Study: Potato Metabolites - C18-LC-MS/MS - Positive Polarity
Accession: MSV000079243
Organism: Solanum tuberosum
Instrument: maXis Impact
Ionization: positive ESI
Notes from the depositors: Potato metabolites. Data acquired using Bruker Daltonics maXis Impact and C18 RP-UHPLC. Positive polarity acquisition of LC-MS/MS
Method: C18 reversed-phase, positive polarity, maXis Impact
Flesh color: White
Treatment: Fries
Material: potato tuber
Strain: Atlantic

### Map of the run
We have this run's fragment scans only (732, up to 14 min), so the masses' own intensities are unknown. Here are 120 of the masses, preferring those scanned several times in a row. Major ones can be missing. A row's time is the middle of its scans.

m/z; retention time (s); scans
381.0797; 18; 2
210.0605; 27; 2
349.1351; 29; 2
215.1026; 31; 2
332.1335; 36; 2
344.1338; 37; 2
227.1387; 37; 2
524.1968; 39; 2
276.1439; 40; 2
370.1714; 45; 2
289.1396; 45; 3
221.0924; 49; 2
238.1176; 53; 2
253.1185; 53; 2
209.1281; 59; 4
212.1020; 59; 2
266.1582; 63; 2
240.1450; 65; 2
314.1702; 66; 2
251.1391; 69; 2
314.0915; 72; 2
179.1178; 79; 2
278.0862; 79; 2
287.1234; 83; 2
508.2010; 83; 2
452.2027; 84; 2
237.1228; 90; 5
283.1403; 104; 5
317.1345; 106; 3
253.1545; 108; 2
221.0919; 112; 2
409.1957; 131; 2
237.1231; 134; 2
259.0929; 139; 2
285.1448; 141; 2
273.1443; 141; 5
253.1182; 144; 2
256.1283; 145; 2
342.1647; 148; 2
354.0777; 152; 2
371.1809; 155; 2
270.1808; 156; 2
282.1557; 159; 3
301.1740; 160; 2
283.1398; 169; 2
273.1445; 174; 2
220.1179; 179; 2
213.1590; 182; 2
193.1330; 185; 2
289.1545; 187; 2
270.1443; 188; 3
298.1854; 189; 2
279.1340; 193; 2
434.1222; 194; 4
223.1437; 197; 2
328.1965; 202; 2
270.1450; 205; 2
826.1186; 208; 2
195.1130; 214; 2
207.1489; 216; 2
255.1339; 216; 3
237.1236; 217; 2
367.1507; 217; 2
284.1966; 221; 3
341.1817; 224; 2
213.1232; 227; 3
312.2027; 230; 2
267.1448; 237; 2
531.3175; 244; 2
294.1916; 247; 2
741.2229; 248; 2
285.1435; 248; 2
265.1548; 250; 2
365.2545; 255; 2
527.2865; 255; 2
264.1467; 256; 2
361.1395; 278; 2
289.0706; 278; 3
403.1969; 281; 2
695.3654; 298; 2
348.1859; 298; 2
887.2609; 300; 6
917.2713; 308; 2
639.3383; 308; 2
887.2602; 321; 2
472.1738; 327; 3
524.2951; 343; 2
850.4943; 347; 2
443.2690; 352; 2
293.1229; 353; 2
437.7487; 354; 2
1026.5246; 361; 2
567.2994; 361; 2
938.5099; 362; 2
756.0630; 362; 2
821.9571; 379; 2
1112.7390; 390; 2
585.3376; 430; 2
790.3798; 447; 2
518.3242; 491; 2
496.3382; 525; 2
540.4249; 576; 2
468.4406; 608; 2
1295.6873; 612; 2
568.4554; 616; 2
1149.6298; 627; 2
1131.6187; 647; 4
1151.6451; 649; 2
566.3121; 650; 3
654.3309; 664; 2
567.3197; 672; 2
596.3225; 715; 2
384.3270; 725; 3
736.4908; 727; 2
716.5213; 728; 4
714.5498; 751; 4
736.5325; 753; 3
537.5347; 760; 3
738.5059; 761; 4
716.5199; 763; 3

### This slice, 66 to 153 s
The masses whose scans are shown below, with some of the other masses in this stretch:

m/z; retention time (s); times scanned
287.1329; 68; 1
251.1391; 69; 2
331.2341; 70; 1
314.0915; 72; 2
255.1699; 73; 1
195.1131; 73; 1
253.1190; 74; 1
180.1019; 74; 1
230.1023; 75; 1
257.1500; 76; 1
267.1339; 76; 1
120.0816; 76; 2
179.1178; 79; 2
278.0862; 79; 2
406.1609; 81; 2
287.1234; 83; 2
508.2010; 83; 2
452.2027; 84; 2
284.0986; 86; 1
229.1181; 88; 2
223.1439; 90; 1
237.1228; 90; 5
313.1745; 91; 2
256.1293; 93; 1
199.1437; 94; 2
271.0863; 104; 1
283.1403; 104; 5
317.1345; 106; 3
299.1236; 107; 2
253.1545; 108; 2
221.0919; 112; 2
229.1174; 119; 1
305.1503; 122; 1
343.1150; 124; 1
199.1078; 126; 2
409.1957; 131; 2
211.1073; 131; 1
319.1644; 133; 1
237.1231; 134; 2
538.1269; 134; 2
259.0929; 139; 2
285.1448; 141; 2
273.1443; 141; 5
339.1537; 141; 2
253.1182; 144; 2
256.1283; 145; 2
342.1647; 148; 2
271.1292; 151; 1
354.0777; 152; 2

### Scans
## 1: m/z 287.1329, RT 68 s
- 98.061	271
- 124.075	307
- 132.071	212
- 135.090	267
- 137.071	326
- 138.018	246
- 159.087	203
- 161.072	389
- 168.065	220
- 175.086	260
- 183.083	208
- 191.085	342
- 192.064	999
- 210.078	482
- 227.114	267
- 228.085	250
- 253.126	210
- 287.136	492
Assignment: Low-mass fragments fit 98.061 C5H8NO+. Formula: undetermined. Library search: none.

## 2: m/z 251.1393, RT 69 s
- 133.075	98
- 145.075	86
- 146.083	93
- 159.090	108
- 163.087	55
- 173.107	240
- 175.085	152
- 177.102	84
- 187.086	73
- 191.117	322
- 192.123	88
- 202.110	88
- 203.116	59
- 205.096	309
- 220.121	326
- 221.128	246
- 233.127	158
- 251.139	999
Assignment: Likely formula C13H18N2O3 ([M+H]+, ion C13H19N2O3+). Confidence 0.83.
Annotated peaks: 133.075: C8H9N2+; 145.075: C9H9N2+; 146.083: C9H10N2+•; 163.087: C9H11N2O+ (C4H8O2 lost); 173.107: C11H13N2+ (C2H6O3 lost); 175.085: C10H11N2O+ (C3H8O2 lost); 177.102: C10H13N2O+ (C3H6O2 lost); 187.086: C11H11N2O+; 191.117: C11H15N2O+ (C2H4O2 lost); 202.110: C12H14N2O+•; 205.096: C11H13N2O2+ (C2H6O lost); 220.121: C12H16N2O2+•; 221.128: C12H17N2O2+ (CH2O lost); 233.127: C13H17N2O2+ (H2O lost); 251.139: C13H19N2O3+ precursor

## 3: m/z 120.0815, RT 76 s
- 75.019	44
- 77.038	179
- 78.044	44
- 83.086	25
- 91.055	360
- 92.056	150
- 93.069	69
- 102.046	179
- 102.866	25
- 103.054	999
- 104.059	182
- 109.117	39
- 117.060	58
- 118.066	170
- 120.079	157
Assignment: Ion formula C8H10N+; adduct and structure open. Confidence 1.00.
Annotated peaks: 77.038: C6H5+ (C2H5N lost); 91.055: C7H7+ (CH3N lost); 93.069: C7H9+ (HCN lost); 102.046: C8H6+•; 103.054: C8H7+ (NH3 lost)

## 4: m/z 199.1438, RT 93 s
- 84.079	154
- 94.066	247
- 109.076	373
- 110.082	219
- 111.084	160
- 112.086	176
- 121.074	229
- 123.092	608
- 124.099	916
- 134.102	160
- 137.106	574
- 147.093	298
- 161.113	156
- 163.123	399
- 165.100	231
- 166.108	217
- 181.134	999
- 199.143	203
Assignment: Likely formula C10H18N2O2 ([M+H]+, ion C10H19N2O2+). Confidence 0.92.
Annotated peaks: 94.066: C6H8N+; 109.076: C6H9N2+ (C4H10O2 lost); 123.092: C7H11N2+ (C3H8O2 lost); 137.106: C8H13N2+ (C2H6O2 lost); 163.123: C10H15N2+ (2 H2O lost); 181.134: C10H17N2O+ (H2O lost); 199.143: C10H19N2O2+ precursor

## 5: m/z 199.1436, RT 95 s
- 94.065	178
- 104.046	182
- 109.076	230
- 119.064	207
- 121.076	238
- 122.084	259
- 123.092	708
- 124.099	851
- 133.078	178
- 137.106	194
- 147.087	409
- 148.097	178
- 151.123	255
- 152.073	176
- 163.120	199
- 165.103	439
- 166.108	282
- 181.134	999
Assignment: Likely formula C10H18N2O2 ([M+H]+, ion C10H19N2O2+). Confidence 0.92.
Annotated peaks: 94.065: C6H8N+; 109.076: C6H9N2+ (C4H10O2 lost); 121.076: C7H9N2+; 122.084: C7H10N2+•; 123.092: C7H11N2+ (C3H8O2 lost); 137.106: C8H13N2+ (C2H6O2 lost); 151.123: C9H15N2+ (CH4O2 lost); 165.103: C9H13N2O+; 181.134: C10H17N2O+ (H2O lost)

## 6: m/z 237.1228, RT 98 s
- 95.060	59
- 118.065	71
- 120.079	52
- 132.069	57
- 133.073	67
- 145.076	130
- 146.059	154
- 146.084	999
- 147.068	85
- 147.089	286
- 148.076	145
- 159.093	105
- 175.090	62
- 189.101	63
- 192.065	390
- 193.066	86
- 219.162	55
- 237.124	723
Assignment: Ion formula probably C12H17N2O3+. Confidence 0.65.
Annotated peaks: 95.060: C5H7N2+; 118.065: C8H8N+; 145.076: C9H9N2+ (C3H8O3 lost); 146.059: C9H8NO+ (C3H9NO2 lost); 146.084: C9H10N2+•; 148.076: C9H10NO+ (C3H7NO2 lost); 189.101: C11H13N2O+ (CH4O2 lost); 192.065: C10H10NO3+ (C2H7N lost); 237.124: C12H17N2O3+ precursor

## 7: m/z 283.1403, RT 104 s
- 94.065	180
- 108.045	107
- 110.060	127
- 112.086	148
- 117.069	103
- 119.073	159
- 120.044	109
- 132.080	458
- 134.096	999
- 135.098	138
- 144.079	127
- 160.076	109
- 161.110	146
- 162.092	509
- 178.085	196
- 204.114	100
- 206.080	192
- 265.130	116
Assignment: Likely formula C12H18N4O4 ([M+H]+, ion C12H19N4O4+). Confidence 0.91. Class: Carboxylic acids and derivatives.
Annotated peaks: 94.065: C6H8N+; 108.045: C6H6NO+; 110.060: C6H8NO+; 112.086: C5H10N3+; 117.069: C9H9+; 119.073: C8H9N+•; 120.044: C7H6NO+; 132.080: C9H10N+; 134.096: C9H12N+; 160.076: C10H10NO+; 162.092: C10H12NO+; 204.114: C11H14N3O+ (CH5NO3 lost); 265.130: C12H17N4O3+ (H2O lost)

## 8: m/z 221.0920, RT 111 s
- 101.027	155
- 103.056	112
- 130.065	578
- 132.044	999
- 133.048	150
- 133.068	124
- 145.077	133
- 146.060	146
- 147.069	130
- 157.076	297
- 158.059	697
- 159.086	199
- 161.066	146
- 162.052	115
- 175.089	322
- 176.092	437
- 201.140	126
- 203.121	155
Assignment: Likely formula C11H12N2O3 ([M+H]+, ion C11H13N2O3+). Confidence 0.83.
Annotated peaks: 130.065: C9H8N+ (C2H5NO3 lost); 132.044: C8H6NO+ (C3H7NO2 lost); 145.077: C9H9N2+ (C2H4O3 lost); 146.060: C9H8NO+ (C2H5NO2 lost); 147.069: C9H9NO+•; 157.076: C10H9N2+ (CH2O2 + H2O lost); 158.059: C10H8NO+ (CH5NO2 lost)
Chance of each structure for C11H12N2O3 [M+H]+: 2-hydroxy-tryptophan, NC(Cc1c(O)[nH]c2ccccc12)C(=O)O (0.15); Oxindolylalanine, NC(CC1C(=O)Nc2ccccc21)C(=O)O (0.07); not listed (0.78)

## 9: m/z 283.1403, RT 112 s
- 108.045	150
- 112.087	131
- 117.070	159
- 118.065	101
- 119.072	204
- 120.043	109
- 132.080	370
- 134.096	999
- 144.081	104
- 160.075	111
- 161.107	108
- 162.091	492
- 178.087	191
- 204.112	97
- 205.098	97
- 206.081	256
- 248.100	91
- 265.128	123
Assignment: Likely formula C12H18N4O4 ([M+H]+, ion C12H19N4O4+). Confidence 0.93. Class: Carboxylic acids and derivatives.
Annotated peaks: 108.045: C6H6NO+; 112.087: C5H10N3+; 117.070: C9H9+; 118.065: C8H8N+; 119.072: C8H9N+•; 120.043: C7H6NO+; 132.080: C9H10N+; 134.096: C9H12N+; 144.081: C10H10N+; 160.075: C10H10NO+; 161.107: C10H13N2+; 162.091: C10H12NO+; 178.087: C10H12NO2+; 204.112: C11H14N3O+ (CH5NO3 lost); 205.098: C11H13N2O2+ (CH6N2O2 lost); 206.081: C11H12NO3+ (CH7N3O lost); 265.128: C12H17N4O3+ (H2O lost)

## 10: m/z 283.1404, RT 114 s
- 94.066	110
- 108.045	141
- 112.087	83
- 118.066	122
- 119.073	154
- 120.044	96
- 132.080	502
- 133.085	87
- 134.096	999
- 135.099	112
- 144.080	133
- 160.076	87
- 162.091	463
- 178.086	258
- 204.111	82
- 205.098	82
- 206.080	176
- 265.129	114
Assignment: Likely formula C12H18N4O4 ([M+H]+, ion C12H19N4O4+). Confidence 0.93. Class: Carboxylic acids and derivatives.
Annotated peaks: 94.066: C6H8N+; 108.045: C6H6NO+; 112.087: C5H10N3+; 118.066: C8H8N+; 119.073: C8H9N+•; 120.044: C7H6NO+; 132.080: C9H10N+; 134.096: C9H12N+; 144.080: C10H10N+; 160.076: C10H10NO+; 162.091: C10H12NO+; 178.086: C10H12NO2+; 205.098: C11H13N2O2+ (CH6N2O2 lost); 206.080: C11H12NO3+ (CH7N3O lost); 265.129: C12H17N4O3+ (H2O lost)

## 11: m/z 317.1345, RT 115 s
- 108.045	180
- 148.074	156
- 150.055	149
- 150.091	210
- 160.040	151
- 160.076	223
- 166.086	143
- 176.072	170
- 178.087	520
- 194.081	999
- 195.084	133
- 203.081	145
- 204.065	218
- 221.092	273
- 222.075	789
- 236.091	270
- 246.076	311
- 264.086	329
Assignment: Ion formula probably C13H21N2O7+. Confidence 0.61.
Annotated peaks: 108.045: C6H6NO+; 150.055: C8H8NO2+; 150.091: C9H12NO+; 160.040: C9H6NO2+; 160.076: C10H10NO+; 166.086: C9H12NO2+; 178.087: C10H12NO2+; 194.081: C10H12NO3+; 203.081: C11H11N2O2+; 204.065: C11H10NO3+; 221.092: C11H13N2O3+; 222.075: C11H12NO4+; 236.091: C12H14NO4+; 246.076: C13H12NO4+; 264.086: C13H14NO5+ (2 H2O + NH3 lost)

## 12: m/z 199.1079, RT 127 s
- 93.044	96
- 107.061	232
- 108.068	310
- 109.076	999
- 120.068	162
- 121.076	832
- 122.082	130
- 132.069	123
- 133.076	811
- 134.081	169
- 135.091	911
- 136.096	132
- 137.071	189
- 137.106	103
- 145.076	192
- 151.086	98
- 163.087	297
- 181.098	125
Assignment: Likely formula C9H14N2O3 ([M+H]+, ion C9H15N2O3+). Confidence 0.99. Class: Diazines.
Annotated peaks: 93.044: C5H5N2+; 107.061: C6H7N2+ (C3H8O3 lost); 108.068: C6H8N2+•; 109.076: C6H9N2+ (C3H6O3 lost); 120.068: C7H8N2+•; 121.076: C7H9N2+ (C2H6O3 lost); 132.069: C8H8N2+•; 133.076: C8H9N2+; 135.091: C8H11N2+ (CH2O2 + H2O lost); 137.071: C7H9N2O+ (C2H6O2 lost); 137.106: C8H13N2+ (CH2O3 lost); 145.076: C9H9N2+ (3 H2O lost); 151.086: C8H11N2O+ (CH4O2 lost); 163.087: C9H11N2O+ (2 H2O lost); 181.098: C9H13N2O2+ (H2O lost)
Chance of each structure for C9H14N2O3 [M+H]+: 2-Methyl-3-(2',3',4'-trihydroxybutyl)pyrazine, Cc1nccnc1CC(O)C(O)CO (0.36); 4-(6-methylpyrazin-2-yl)butane-1,2,3-triol, Cc1cncc(CC(O)C(O)CO)n1 (0.17); not listed (0.47)

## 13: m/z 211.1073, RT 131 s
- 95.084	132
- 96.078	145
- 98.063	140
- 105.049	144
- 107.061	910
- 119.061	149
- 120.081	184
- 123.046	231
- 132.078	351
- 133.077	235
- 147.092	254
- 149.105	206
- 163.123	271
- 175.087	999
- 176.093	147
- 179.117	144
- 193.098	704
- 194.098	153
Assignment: Likely formula C10H14N2O3 ([M+H]+, ion C10H15N2O3+). Confidence 0.83.
Annotated peaks: 107.061: C6H7N2+; 119.061: C7H7N2+ (C3H8O3 lost); 120.081: C8H10N+ (C2H5NO3 lost); 133.077: C8H9N2+ (C2H6O3 lost); 147.092: C9H11N2+ (CH2O2 + H2O lost); 175.087: C10H11N2O+ (2 H2O lost); 193.098: C10H13N2O2+ (H2O lost)

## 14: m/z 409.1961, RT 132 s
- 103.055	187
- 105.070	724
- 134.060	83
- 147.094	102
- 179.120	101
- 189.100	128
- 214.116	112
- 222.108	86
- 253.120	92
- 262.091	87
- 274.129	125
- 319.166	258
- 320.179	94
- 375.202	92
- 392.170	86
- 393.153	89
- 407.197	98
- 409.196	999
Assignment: Losses from the precursor: NH3 to 392.170. Low-mass fragments fit 105.070 C8H9+, 103.055 C8H7+. Formula: undetermined. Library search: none.

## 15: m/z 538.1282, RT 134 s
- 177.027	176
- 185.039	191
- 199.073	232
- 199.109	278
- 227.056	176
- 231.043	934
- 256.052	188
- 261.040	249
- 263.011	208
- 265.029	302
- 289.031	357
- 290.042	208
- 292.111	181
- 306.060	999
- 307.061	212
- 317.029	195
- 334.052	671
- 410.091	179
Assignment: Formula: undetermined. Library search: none.

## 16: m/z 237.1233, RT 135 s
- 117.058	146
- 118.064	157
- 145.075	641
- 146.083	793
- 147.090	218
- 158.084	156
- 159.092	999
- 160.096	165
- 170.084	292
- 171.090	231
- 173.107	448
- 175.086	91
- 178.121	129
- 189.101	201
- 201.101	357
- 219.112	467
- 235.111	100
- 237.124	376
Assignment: Ion formula C12H17N2O3+; adduct and structure open. Confidence 0.99.
Annotated peaks: 117.058: C8H7N+•; 118.064: C8H8N+; 145.075: C9H9N2+ (C3H8O3 lost); 146.083: C9H10N2+•; 158.084: C10H10N2+•; 159.092: C10H11N2+ (C2H6O3 lost); 170.084: C11H10N2+•; 173.107: C11H13N2+ (CH2O2 + H2O lost); 175.086: C10H11N2O+ (C2H6O2 lost); 201.101: C12H13N2O+ (2 H2O lost); 219.112: C12H15N2O2+ (H2O lost); 237.124: C12H17N2O3+ precursor

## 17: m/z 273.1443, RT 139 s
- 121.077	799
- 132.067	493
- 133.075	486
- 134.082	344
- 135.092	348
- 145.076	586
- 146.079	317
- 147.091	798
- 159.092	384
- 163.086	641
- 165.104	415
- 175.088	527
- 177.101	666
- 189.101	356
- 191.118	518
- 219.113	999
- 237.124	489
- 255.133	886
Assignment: Likely formula C12H20N2O5 ([M+H]+, ion C12H21N2O5+). Confidence 0.98. Class: Diazines.
Annotated peaks: 121.077: C7H9N2+; 132.067: C8H8N2+•; 133.075: C8H9N2+; 134.082: C5H12NO3+; 135.092: C8H11N2+; 145.076: C9H9N2+; 147.091: C9H11N2+; 159.092: C10H11N2+; 163.086: C9H11N2O+; 175.088: C10H11N2O+; 177.101: C10H13N2O+; 189.101: C11H13N2O+; 191.118: C11H15N2O+; 219.113: C12H15N2O2+ (3 H2O lost); 237.124: C12H17N2O3+ (2 H2O lost); 255.133: C12H19N2O4+ (H2O lost)
Chance of each structure for C12H20N2O5 [M+H]+: 4-[5-(3,4-dihydroxybutyl)pyrazin-2-yl]butane-1,2,3-triol, OCC(O)CCc1cnc(CC(O)C(O)CO)cn1 (0.18); not listed (0.82)

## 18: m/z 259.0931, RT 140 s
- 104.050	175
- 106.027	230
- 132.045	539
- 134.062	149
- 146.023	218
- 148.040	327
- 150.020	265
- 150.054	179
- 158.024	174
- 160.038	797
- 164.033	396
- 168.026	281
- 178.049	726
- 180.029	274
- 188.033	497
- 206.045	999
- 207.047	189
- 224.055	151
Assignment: Ion formula C10H15N2O6+; adduct and structure open. Confidence 0.99.
Annotated peaks: 104.050: C7H6N+; 132.045: C8H6NO+; 148.040: C8H6NO2+; 150.054: C8H8NO2+; 160.038: C9H6NO2+; 164.033: C8H6NO3+; 178.049: C9H8NO3+; 180.029: C8H6NO4+; 188.033: C10H6NO3+; 206.045: C10H8NO4+ (2 H2O + NH3 lost); 224.055: C10H10NO5+ (H2O + NH3 lost)

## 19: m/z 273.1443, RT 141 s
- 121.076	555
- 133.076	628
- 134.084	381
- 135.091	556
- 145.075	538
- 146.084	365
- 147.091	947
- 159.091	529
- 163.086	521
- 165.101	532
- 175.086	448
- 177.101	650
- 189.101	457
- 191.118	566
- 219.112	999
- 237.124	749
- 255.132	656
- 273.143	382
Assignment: Likely formula C12H20N2O5 ([M+H]+, ion C12H21N2O5+). Confidence 0.99. Class: Diazines.
Annotated peaks: 121.076: C7H9N2+; 133.076: C8H9N2+; 134.084: C8H10N2+•; 135.091: C8H11N2+; 145.075: C9H9N2+; 146.084: C9H10N2+•; 147.091: C9H11N2+; 159.091: C10H11N2+; 163.086: C9H11N2O+; 165.101: C9H13N2O+; 175.086: C10H11N2O+; 177.101: C10H13N2O+; 189.101: C11H13N2O+; 191.118: C11H15N2O+; 219.112: C12H15N2O2+ (3 H2O lost); 237.124: C12H17N2O3+ (2 H2O lost); 255.132: C12H19N2O4+ (H2O lost); 273.143: C12H21N2O5+ precursor
Chance of each structure for C12H20N2O5 [M+H]+: 4-[5-(3,4-dihydroxybutyl)pyrazin-2-yl]butane-1,2,3-triol, OCC(O)CCc1cnc(CC(O)C(O)CO)cn1 (0.18); not listed (0.82)

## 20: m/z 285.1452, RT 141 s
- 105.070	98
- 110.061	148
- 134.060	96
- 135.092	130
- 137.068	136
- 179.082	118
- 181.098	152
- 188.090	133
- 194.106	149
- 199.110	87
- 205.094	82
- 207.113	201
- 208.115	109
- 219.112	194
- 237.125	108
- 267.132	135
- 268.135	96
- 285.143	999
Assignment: Ion formula probably C13H21N2O5+. This scan alone may not settle the call. Confidence 0.51.
Annotated peaks: 105.070: C8H9+; 110.061: C6H8NO+; 134.060: C8H8NO+; 135.092: C8H11N2+; 179.082: C9H11N2O2+; 181.098: C9H13N2O2+; 194.106: C10H14N2O2+•; 207.113: C11H15N2O2+ (C2H6O3 lost); 219.112: C12H15N2O2+; 267.132: C13H19N2O4+ (H2O lost); 285.143: C13H21N2O5+ precursor

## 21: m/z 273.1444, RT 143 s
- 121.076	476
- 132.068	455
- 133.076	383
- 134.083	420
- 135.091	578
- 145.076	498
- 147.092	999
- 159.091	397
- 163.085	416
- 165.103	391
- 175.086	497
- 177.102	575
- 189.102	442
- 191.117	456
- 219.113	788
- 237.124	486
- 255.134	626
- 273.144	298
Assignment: Likely formula C12H20N2O5 ([M+H]+, ion C12H21N2O5+). Confidence 0.99. Class: Diazines.
Annotated peaks: 121.076: C7H9N2+; 132.068: C8H8N2+•; 133.076: C8H9N2+; 134.083: C8H10N2+•; 135.091: C8H11N2+; 145.076: C9H9N2+; 147.092: C9H11N2+; 159.091: C10H11N2+; 165.103: C9H13N2O+; 175.086: C10H11N2O+; 177.102: C10H13N2O+; 189.102: C11H13N2O+; 191.117: C11H15N2O+; 219.113: C12H15N2O2+ (3 H2O lost); 237.124: C12H17N2O3+ (2 H2O lost); 255.134: C12H19N2O4+ (H2O lost); 273.144: C12H21N2O5+ precursor
Chance of each structure for C12H20N2O5 [M+H]+: 4-[5-(3,4-dihydroxybutyl)pyrazin-2-yl]butane-1,2,3-triol, OCC(O)CCc1cnc(CC(O)C(O)CO)cn1 (0.18); not listed (0.82)

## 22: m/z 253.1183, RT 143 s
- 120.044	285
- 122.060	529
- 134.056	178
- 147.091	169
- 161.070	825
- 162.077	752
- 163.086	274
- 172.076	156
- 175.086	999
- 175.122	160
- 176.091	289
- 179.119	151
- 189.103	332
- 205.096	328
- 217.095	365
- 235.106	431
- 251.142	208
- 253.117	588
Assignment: Ion formula C12H17N2O4+; adduct and structure open. Confidence 1.00.
Annotated peaks: 120.044: C7H6NO+; 122.060: C7H8NO+; 147.091: C9H11N2+; 161.070: C9H9N2O+ (C3H8O3 lost); 162.077: C6H12NO4+ (C6H5N lost); 163.086: C9H11N2O+ (C3H6O3 lost); 172.076: C11H10NO+; 175.086: C10H11N2O+ (C2H6O3 lost); 175.122: C11H15N2+ (CH2O4 lost); 189.103: C11H13N2O+ (CH2O2 + H2O lost); 205.096: C11H13N2O2+ (CH4O2 lost); 235.106: C12H15N2O3+ (H2O lost); 253.117: C12H17N2O4+ precursor

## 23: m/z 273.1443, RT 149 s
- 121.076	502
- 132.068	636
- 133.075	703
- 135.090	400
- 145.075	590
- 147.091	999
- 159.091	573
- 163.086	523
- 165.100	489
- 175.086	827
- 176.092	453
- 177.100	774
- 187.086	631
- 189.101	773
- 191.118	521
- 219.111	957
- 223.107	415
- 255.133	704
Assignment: Likely formula C12H20N2O5 ([M+H]+, ion C12H21N2O5+). Confidence 0.98. Class: Diazines.
Annotated peaks: 121.076: C7H9N2+; 132.068: C8H8N2+•; 133.075: C8H9N2+; 145.075: C9H9N2+; 147.091: C9H11N2+; 159.091: C10H11N2+; 163.086: C9H11N2O+; 175.086: C10H11N2O+; 176.092: C7H14NO4+ (C5H7NO lost); 187.086: C11H11N2O+; 189.101: C11H13N2O+; 191.118: C11H15N2O+; 219.111: C12H15N2O2+ (3 H2O lost); 223.107: C11H15N2O3+; 255.133: C12H19N2O4+ (H2O lost)
Chance of each structure for C12H20N2O5 [M+H]+: 4-[5-(3,4-dihydroxybutyl)pyrazin-2-yl]butane-1,2,3-triol, OCC(O)CCc1cnc(CC(O)C(O)CO)cn1 (0.18); not listed (0.82)

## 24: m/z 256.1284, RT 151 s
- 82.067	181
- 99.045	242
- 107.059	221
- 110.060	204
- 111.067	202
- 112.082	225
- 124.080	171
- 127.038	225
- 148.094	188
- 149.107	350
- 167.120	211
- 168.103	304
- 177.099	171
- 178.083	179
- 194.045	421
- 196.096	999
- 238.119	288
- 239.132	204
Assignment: Losses from the precursor: H2O to 238.119. Candidate ion formulas, none certain: C11H18N3O4+ 0.79. Top candidate: [M+H]+ of C11H17N3O4. Under C11H18N3O4+: fragments: 238.119 C11H16N3O3+, 196.096 C10H14NO3+, 178.083 C5H12N3O4+, 168.103 C9H14NO2+, 149.107 C9H13N2+, 127.038 C6H7O3+, 110.060 C6H8NO+, 99.045 C5H7O2+. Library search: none.

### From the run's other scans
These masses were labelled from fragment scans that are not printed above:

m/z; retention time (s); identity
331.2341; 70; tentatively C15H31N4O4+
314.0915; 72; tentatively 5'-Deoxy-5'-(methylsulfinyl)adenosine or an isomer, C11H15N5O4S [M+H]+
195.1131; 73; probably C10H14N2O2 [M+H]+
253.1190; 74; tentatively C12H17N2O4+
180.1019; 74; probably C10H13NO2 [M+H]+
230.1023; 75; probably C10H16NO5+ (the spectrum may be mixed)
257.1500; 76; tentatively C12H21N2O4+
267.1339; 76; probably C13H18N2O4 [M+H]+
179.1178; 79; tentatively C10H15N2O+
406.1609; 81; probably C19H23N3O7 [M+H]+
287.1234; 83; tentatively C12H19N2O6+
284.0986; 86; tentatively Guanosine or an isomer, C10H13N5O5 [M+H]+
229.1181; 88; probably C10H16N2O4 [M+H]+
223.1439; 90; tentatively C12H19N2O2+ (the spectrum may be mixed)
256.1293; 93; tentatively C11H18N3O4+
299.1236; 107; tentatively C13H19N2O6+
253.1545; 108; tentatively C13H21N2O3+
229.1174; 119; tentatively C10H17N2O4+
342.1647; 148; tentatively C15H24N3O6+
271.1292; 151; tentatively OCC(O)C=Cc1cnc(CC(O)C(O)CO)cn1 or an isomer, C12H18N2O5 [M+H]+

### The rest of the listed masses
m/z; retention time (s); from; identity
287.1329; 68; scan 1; unknown
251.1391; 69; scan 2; probably C13H18N2O3 [M+H]+
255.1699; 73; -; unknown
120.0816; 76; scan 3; C8H10N+
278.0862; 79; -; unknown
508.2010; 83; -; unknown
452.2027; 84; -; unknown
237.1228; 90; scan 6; tentatively C12H17N2O3+
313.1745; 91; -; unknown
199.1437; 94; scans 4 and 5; probably C10H18N2O2 [M+H]+
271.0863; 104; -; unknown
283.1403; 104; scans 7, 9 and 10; probably C12H18N4O4 [M+H]+
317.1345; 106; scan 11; tentatively C13H21N2O7+
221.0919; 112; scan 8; probably C11H12N2O3 [M+H]+
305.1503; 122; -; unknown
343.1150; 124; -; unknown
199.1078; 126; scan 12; probably C9H14N2O3 [M+H]+
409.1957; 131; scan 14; unknown
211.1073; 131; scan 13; probably C10H14N2O3 [M+H]+
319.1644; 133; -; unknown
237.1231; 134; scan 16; C12H17N2O3+
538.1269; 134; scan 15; unknown
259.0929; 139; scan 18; C10H15N2O6+
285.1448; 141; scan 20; tentatively C13H21N2O5+
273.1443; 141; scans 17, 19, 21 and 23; probably C12H20N2O5 [M+H]+
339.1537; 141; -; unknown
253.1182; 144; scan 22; C12H17N2O4+
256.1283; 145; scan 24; unknown
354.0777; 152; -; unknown